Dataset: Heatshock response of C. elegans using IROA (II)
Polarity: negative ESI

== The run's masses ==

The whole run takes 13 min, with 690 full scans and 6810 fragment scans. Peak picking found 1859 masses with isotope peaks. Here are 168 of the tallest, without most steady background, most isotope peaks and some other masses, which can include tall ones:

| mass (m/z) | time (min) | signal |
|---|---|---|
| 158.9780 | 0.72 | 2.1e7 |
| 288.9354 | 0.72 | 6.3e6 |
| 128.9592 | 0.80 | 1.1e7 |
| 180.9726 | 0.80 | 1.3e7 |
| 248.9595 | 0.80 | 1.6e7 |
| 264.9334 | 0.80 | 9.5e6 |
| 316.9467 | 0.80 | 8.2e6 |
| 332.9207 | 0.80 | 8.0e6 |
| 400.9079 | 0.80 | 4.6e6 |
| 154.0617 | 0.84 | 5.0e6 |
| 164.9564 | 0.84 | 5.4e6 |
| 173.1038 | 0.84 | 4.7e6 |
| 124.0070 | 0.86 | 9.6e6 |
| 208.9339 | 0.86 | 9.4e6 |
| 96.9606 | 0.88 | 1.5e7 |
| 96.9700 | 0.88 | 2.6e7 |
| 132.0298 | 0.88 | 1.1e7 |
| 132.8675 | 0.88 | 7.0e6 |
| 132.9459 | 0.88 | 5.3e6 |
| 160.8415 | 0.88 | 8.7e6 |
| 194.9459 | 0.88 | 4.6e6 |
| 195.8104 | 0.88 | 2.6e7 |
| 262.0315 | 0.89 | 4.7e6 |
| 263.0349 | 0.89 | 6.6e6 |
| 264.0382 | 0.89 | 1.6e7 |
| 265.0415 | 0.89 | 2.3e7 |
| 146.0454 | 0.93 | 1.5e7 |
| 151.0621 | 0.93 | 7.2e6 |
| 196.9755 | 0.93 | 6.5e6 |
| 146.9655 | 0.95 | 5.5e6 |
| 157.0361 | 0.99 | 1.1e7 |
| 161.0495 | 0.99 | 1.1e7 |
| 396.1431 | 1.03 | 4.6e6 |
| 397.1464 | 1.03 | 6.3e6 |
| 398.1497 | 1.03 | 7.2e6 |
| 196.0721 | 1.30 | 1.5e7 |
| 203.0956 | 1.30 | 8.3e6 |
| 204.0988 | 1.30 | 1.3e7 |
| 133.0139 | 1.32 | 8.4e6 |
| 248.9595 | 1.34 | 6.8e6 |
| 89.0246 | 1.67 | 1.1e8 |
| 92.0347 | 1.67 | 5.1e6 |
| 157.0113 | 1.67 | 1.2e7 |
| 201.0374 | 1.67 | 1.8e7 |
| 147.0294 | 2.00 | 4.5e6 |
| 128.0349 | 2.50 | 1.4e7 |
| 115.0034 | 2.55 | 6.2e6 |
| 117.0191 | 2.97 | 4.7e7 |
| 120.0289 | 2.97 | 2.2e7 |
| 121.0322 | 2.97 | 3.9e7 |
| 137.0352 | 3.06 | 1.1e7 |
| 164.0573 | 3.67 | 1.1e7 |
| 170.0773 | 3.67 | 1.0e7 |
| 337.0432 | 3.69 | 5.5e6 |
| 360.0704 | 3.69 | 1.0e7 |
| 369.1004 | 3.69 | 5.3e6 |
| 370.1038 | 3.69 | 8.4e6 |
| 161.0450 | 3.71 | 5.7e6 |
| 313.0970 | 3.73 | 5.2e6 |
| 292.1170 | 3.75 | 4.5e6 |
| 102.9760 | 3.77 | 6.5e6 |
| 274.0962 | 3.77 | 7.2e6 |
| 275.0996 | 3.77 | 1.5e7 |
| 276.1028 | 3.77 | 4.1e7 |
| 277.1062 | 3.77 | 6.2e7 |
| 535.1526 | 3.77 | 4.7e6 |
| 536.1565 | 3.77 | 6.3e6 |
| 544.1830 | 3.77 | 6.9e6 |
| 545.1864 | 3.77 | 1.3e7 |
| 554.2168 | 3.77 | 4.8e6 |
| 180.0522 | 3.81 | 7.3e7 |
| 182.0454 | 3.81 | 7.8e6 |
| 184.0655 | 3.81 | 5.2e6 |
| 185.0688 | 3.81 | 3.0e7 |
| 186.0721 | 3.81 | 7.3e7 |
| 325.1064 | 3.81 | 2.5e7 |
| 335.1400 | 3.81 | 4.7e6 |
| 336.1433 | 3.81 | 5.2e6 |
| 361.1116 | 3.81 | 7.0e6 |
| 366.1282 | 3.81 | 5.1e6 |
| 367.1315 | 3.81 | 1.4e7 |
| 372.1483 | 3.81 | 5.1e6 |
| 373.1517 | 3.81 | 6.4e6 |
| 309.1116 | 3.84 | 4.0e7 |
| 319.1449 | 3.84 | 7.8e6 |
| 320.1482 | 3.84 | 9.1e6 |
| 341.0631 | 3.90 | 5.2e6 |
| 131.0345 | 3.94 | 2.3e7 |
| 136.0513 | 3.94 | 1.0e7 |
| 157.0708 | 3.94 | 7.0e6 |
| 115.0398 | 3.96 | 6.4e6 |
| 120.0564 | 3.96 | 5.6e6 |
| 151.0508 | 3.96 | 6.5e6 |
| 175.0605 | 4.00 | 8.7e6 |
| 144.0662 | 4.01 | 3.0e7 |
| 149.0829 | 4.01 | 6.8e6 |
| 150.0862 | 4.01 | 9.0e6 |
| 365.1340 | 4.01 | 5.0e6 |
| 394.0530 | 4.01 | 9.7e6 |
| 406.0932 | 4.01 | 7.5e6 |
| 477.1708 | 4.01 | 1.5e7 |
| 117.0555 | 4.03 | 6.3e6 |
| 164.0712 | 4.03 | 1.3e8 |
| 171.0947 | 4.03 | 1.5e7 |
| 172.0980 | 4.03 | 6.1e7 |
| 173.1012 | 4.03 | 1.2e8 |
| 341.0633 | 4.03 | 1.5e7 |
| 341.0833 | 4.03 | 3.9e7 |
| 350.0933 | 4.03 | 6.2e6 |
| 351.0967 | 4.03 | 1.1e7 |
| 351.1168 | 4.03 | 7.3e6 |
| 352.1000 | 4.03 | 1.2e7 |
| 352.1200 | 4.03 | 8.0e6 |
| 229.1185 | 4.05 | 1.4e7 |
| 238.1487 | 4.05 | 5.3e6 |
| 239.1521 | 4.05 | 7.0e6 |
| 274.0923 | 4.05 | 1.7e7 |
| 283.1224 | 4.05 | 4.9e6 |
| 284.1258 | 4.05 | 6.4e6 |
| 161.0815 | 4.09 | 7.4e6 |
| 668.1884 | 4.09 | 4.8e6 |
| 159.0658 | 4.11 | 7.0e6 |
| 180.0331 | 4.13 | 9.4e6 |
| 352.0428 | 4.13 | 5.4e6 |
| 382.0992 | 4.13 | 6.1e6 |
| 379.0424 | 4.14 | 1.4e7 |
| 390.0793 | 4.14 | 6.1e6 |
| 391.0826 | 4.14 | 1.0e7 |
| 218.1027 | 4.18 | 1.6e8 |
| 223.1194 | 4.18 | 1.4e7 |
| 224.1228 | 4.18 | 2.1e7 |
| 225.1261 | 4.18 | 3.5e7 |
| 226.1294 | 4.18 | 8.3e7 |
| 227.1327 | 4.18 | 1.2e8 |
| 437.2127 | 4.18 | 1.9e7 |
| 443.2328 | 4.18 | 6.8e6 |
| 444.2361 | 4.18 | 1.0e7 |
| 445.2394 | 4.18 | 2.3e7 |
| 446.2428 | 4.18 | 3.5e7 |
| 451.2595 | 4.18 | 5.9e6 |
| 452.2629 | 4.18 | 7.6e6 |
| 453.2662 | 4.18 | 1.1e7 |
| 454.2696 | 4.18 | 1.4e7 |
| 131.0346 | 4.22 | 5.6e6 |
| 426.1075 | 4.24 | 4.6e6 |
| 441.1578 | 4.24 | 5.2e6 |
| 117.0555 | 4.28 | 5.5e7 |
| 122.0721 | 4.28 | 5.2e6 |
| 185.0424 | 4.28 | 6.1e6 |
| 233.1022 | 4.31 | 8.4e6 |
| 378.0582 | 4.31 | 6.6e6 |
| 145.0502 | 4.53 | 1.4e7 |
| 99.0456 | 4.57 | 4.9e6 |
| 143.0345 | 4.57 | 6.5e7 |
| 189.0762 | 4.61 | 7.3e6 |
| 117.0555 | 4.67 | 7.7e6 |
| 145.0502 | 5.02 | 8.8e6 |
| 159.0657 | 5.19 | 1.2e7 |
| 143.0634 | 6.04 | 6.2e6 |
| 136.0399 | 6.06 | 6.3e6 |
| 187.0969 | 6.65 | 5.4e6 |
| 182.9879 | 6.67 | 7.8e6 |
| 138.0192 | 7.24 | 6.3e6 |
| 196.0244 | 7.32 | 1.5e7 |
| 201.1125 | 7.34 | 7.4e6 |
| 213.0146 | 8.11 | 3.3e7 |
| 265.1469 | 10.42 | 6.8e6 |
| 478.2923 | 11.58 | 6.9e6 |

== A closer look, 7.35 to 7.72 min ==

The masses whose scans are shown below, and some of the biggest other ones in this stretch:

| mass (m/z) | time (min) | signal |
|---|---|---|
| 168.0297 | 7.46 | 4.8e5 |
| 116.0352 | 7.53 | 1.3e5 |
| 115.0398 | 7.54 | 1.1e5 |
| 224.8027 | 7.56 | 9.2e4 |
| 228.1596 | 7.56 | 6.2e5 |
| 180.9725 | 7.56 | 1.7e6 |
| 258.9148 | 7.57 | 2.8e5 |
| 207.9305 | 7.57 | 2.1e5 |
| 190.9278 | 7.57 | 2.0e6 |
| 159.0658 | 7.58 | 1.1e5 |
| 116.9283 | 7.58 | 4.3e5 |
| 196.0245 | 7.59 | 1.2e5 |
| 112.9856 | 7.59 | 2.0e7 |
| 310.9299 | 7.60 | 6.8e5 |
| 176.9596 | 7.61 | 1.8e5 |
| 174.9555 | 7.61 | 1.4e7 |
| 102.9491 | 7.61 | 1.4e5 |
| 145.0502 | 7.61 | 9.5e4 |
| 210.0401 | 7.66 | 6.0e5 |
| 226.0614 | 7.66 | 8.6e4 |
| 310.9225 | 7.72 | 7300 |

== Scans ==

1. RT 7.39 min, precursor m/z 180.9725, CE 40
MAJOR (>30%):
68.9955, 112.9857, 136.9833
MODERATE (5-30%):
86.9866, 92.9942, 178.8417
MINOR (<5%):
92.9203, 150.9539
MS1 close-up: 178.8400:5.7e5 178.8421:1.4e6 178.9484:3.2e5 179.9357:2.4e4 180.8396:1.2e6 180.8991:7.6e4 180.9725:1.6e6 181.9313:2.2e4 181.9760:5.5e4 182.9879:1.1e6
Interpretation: [M-H+HCOONa]- of C2HF3O2, probably Trifluoroacetic acid, O=C(O)C(F)(F)F. This ion alone may not settle the call. (p = 0.72).
Peaks:
  68.9955 = CF3-
  86.9866 = CHFNaO2- loss of C2F2O2
  112.9857 = C2F3O2- loss of CHNaO2
  136.9833 = C2HF3NaO2- loss of CO2

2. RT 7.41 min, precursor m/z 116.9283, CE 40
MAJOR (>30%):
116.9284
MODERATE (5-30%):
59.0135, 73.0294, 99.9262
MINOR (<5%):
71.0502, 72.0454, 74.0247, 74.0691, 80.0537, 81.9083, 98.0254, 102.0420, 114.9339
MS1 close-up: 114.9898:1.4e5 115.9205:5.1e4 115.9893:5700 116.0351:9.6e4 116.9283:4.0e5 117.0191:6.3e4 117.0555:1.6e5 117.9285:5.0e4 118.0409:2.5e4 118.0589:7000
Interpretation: Formula: undetermined. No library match.

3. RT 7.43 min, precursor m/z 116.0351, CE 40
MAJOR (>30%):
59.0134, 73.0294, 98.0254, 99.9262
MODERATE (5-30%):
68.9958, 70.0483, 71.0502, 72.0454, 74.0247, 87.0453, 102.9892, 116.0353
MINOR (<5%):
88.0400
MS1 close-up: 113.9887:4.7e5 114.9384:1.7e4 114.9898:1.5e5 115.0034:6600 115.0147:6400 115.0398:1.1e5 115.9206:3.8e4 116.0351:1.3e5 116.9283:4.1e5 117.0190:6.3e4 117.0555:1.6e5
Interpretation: C4H6NO3-; most likely C4H7NO3 as [M-H]-. No structure assigned. (p = 0.86).
Peaks:
  59.0134 = C2H3O2- loss of C2H3NO
  72.0454 = C3H6NO- loss of CO2
  73.0294 = C3H5O2- loss of HNCO
  74.0247 = C2H4NO2- loss of C2H2O
  88.0400 = C3H6NO2- loss of CO
  98.0254 = C4H4NO2- loss of H2O
  116.0353 = C4H6NO3- (precursor)
Structure candidates for C4H7NO3 [M-H]-, most likely first:
  Succinamic acid, NC(=O)CCC(=O)O (0.30)
  4-hydroxy-5-methyl-1,3-oxazolidin-2-one, CC1OC(=O)NC1O (0.05)
  none of these (0.65)

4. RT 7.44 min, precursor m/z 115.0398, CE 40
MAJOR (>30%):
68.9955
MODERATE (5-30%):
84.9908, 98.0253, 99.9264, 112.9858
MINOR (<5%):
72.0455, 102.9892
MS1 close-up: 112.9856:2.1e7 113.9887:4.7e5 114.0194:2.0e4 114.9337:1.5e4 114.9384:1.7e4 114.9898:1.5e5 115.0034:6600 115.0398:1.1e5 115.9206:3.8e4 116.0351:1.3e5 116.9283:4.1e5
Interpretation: Best ion formula, uncertain: C5H7O3-. This ion alone may not settle the call. Much of the strong signal is not assigned to this ion. The spectrum may be mixed.

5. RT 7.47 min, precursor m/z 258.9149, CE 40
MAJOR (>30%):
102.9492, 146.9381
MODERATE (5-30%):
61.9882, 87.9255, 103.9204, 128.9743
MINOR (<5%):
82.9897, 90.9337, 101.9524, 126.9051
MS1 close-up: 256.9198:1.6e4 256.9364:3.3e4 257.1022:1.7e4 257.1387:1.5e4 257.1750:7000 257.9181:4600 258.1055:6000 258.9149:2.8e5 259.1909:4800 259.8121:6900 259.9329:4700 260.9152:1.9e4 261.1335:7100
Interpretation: Likely inorganic or metal-containing ion. (p = 0.80)

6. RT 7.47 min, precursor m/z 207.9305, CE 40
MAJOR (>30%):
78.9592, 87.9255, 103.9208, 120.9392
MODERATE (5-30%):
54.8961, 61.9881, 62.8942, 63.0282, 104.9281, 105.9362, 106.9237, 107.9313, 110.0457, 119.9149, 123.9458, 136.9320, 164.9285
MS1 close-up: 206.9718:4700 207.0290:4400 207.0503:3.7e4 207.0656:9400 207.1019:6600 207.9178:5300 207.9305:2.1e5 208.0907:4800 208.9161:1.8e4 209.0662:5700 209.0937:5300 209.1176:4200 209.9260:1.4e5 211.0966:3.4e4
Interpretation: Likely inorganic or metal-containing ion. (p = 0.80)

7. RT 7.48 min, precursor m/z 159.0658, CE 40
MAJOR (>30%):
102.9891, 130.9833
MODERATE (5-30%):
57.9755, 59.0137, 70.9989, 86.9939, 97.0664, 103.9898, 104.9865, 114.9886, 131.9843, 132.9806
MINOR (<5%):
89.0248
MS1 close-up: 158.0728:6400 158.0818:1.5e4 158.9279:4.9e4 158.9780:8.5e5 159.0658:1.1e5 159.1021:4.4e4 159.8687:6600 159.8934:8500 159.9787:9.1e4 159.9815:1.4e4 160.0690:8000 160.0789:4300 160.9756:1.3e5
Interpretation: Best ion formula, uncertain: C7H11O4-. The call may need more than this one scan. Much of the strong signal is not assigned to this ion. The spectrum may be mixed.

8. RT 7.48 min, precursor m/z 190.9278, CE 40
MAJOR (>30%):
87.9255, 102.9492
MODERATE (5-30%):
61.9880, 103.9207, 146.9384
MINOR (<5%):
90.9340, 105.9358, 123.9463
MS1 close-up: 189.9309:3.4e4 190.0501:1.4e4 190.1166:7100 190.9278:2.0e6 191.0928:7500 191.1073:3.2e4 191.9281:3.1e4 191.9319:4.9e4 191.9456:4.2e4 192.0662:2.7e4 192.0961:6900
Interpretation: Likely inorganic or metal-containing ion. (p = 0.80)

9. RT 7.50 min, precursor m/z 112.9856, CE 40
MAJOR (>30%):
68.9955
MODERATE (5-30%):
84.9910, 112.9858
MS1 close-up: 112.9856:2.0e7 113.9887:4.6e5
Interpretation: The ion is C2F3O2-. Possibly formed in the source. (p = 0.97).
Peaks:
  68.9955 = CF3- loss of CO2
  84.9910 = CF3O- loss of CO
  112.9858 = C2F3O2- (precursor)

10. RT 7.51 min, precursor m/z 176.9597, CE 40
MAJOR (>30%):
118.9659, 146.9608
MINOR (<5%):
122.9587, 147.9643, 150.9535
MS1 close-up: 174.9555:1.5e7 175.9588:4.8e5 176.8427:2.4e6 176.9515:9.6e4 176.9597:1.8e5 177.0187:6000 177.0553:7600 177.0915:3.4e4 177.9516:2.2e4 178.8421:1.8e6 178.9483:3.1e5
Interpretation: Likely inorganic or metal-containing ion. (p = 0.80) The spectrum may be mixed.

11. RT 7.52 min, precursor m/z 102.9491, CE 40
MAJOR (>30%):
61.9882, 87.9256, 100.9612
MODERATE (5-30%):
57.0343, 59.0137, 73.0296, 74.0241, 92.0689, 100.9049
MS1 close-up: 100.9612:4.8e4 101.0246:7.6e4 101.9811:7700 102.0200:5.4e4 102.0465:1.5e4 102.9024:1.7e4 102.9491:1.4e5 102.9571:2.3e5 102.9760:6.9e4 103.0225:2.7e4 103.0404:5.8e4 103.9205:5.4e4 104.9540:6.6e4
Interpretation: Formula: undetermined. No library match. The spectrum may be mixed.

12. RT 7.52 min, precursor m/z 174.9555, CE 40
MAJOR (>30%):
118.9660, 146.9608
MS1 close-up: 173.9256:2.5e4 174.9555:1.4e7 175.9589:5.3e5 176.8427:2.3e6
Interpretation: Probably not a sample metabolite as such: calcium adduct ion, CaC3H3O6-. (p = 0.89)

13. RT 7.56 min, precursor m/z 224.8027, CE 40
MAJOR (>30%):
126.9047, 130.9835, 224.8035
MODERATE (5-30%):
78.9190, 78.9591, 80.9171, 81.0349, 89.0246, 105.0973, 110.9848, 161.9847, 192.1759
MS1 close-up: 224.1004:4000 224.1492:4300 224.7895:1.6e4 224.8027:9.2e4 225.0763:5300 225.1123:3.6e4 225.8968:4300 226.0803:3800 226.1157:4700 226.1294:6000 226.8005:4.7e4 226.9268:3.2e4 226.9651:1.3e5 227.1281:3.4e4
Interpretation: Likely inorganic or metal-containing ion. (p = 0.80)

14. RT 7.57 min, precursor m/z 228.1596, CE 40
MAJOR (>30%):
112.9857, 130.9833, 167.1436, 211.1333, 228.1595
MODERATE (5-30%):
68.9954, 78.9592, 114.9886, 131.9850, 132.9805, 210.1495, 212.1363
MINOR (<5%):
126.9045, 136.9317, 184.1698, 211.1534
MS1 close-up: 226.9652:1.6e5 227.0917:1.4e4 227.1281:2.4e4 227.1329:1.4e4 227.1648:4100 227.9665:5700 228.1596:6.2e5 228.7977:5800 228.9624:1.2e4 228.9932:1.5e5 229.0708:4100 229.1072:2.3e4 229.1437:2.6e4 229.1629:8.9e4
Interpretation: C12H22NO3-; most likely C12H23NO3 as [M-H]-. No structure assigned.

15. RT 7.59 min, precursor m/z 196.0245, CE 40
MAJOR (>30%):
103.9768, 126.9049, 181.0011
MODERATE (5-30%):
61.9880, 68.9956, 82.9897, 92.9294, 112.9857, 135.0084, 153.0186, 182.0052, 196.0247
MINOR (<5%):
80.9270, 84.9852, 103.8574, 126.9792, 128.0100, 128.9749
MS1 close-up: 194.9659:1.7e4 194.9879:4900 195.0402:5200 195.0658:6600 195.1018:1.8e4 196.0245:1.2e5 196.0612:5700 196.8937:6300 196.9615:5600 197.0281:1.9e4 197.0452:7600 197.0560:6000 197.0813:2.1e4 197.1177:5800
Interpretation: The ion is C8H6NO5-. (p = 0.99).
Peaks:
  153.0186 = C7H5O4- loss of HNCO
  196.0247 = C8H6NO5- (precursor)

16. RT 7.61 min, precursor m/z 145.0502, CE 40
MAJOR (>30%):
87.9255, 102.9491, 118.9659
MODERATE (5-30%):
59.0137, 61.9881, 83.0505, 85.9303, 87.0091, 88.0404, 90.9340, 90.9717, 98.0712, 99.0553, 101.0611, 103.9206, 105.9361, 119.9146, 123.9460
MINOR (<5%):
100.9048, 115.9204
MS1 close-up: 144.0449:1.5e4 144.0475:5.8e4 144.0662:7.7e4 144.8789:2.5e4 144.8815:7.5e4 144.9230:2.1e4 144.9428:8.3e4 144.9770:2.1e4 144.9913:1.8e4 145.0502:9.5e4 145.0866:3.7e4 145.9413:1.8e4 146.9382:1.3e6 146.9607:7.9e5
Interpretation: The ion is C6H9O4-. Much of the strong signal is not assigned to this ion. The spectrum may be mixed.

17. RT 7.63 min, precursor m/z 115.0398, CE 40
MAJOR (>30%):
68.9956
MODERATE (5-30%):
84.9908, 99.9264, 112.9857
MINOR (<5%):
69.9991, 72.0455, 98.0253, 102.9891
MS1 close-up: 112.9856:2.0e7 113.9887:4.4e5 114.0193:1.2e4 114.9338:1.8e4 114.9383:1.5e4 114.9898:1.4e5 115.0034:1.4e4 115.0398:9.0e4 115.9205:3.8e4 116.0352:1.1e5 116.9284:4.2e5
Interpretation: Best ion formula, uncertain: C5H7O3-. This ion alone may not settle the call. Much of the strong signal is not assigned to this ion. The spectrum may be mixed.

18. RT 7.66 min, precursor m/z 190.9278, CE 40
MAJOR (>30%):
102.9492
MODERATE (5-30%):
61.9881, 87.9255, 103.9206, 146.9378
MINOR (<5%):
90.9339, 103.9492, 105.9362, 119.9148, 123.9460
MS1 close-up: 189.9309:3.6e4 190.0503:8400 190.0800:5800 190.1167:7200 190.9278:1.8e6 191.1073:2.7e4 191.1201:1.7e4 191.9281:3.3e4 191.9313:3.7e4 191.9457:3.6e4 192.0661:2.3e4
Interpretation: Likely inorganic or metal-containing ion. (p = 0.80)

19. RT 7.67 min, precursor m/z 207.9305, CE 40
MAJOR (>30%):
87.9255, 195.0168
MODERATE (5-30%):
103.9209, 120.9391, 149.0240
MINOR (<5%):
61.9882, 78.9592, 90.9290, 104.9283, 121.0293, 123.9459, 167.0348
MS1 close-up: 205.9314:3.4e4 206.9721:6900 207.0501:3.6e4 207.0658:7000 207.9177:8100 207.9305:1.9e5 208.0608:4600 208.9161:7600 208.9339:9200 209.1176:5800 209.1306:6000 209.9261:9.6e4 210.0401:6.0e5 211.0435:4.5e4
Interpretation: Likely inorganic or metal-containing ion. (p = 0.65)

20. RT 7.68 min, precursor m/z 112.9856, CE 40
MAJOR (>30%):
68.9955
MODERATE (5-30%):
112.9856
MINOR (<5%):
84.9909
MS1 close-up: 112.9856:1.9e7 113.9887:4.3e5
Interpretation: [M-H]- of C2HF3O2, probably Trifluoroacetic acid, O=C(O)C(F)(F)F. A better scan would help confirm this. (p = 0.77).
Peaks:
  68.9955 = CF3- loss of CO2
  112.9856 = C2F3O2- (precursor)
Structure candidates for C2HF3O2 [M-H]-, most likely first:
  Trifluoroacetic acid, O=C(O)C(F)(F)F (0.77)
  none of these (0.23)

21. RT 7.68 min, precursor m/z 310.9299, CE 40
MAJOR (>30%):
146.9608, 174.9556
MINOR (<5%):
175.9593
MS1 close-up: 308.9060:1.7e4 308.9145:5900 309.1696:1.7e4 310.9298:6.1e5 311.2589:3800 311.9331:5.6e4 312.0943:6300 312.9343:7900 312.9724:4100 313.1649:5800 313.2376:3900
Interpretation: Likely inorganic or metal-containing ion. (p = 0.80)

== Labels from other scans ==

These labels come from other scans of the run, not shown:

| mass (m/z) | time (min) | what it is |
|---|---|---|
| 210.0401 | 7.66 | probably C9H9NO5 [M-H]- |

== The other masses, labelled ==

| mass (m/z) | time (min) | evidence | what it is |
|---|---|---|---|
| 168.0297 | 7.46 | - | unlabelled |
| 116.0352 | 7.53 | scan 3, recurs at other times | probably C4H7NO3 [M-H]- (perhaps background, or a peak's tail) |
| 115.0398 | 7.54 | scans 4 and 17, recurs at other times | tentatively C5H7O3- (the spectrum may be mixed) (perhaps background, or a peak's tail) |
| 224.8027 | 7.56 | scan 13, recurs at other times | probably an inorganic or metal-containing ion (perhaps background, or a peak's tail) |
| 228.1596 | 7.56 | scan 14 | probably C12H23NO3 [M-H]- |
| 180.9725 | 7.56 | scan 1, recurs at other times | likely Trifluoroacetic acid, C2HF3O2 [M-H+HCOONa]-, usually a lab contaminant (perhaps background, or a peak's tail) |
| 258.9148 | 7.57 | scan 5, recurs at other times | probably an inorganic or metal-containing ion (perhaps background, or a peak's tail) |
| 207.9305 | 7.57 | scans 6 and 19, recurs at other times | probably an inorganic or metal-containing ion (perhaps background, or a peak's tail) |
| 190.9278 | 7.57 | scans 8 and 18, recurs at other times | probably an inorganic or metal-containing ion (perhaps background, or a peak's tail) |
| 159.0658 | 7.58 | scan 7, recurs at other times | tentatively C7H11O4- (the spectrum may be mixed) (perhaps background, or a peak's tail) |
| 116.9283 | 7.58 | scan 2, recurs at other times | unlabelled (perhaps background, or a peak's tail) |
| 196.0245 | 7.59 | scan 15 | C8H6NO5- |
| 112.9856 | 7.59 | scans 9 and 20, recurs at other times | likely Trifluoroacetic acid, C2HF3O2 [M-H]-, usually a lab contaminant (perhaps background, or a peak's tail) |
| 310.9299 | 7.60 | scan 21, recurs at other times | probably an inorganic or metal-containing ion (perhaps background, or a peak's tail) |
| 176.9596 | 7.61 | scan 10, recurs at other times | probably an inorganic or metal-containing ion (perhaps background, or a peak's tail) |
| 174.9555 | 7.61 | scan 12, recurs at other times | probably a calcium adduct ion (perhaps background, or a peak's tail) |
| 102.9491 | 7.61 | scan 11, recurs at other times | unlabelled (perhaps background, or a peak's tail) |
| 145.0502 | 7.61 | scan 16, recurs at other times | probably C6H9O4- (the spectrum may be mixed) (perhaps background, or a peak's tail) |
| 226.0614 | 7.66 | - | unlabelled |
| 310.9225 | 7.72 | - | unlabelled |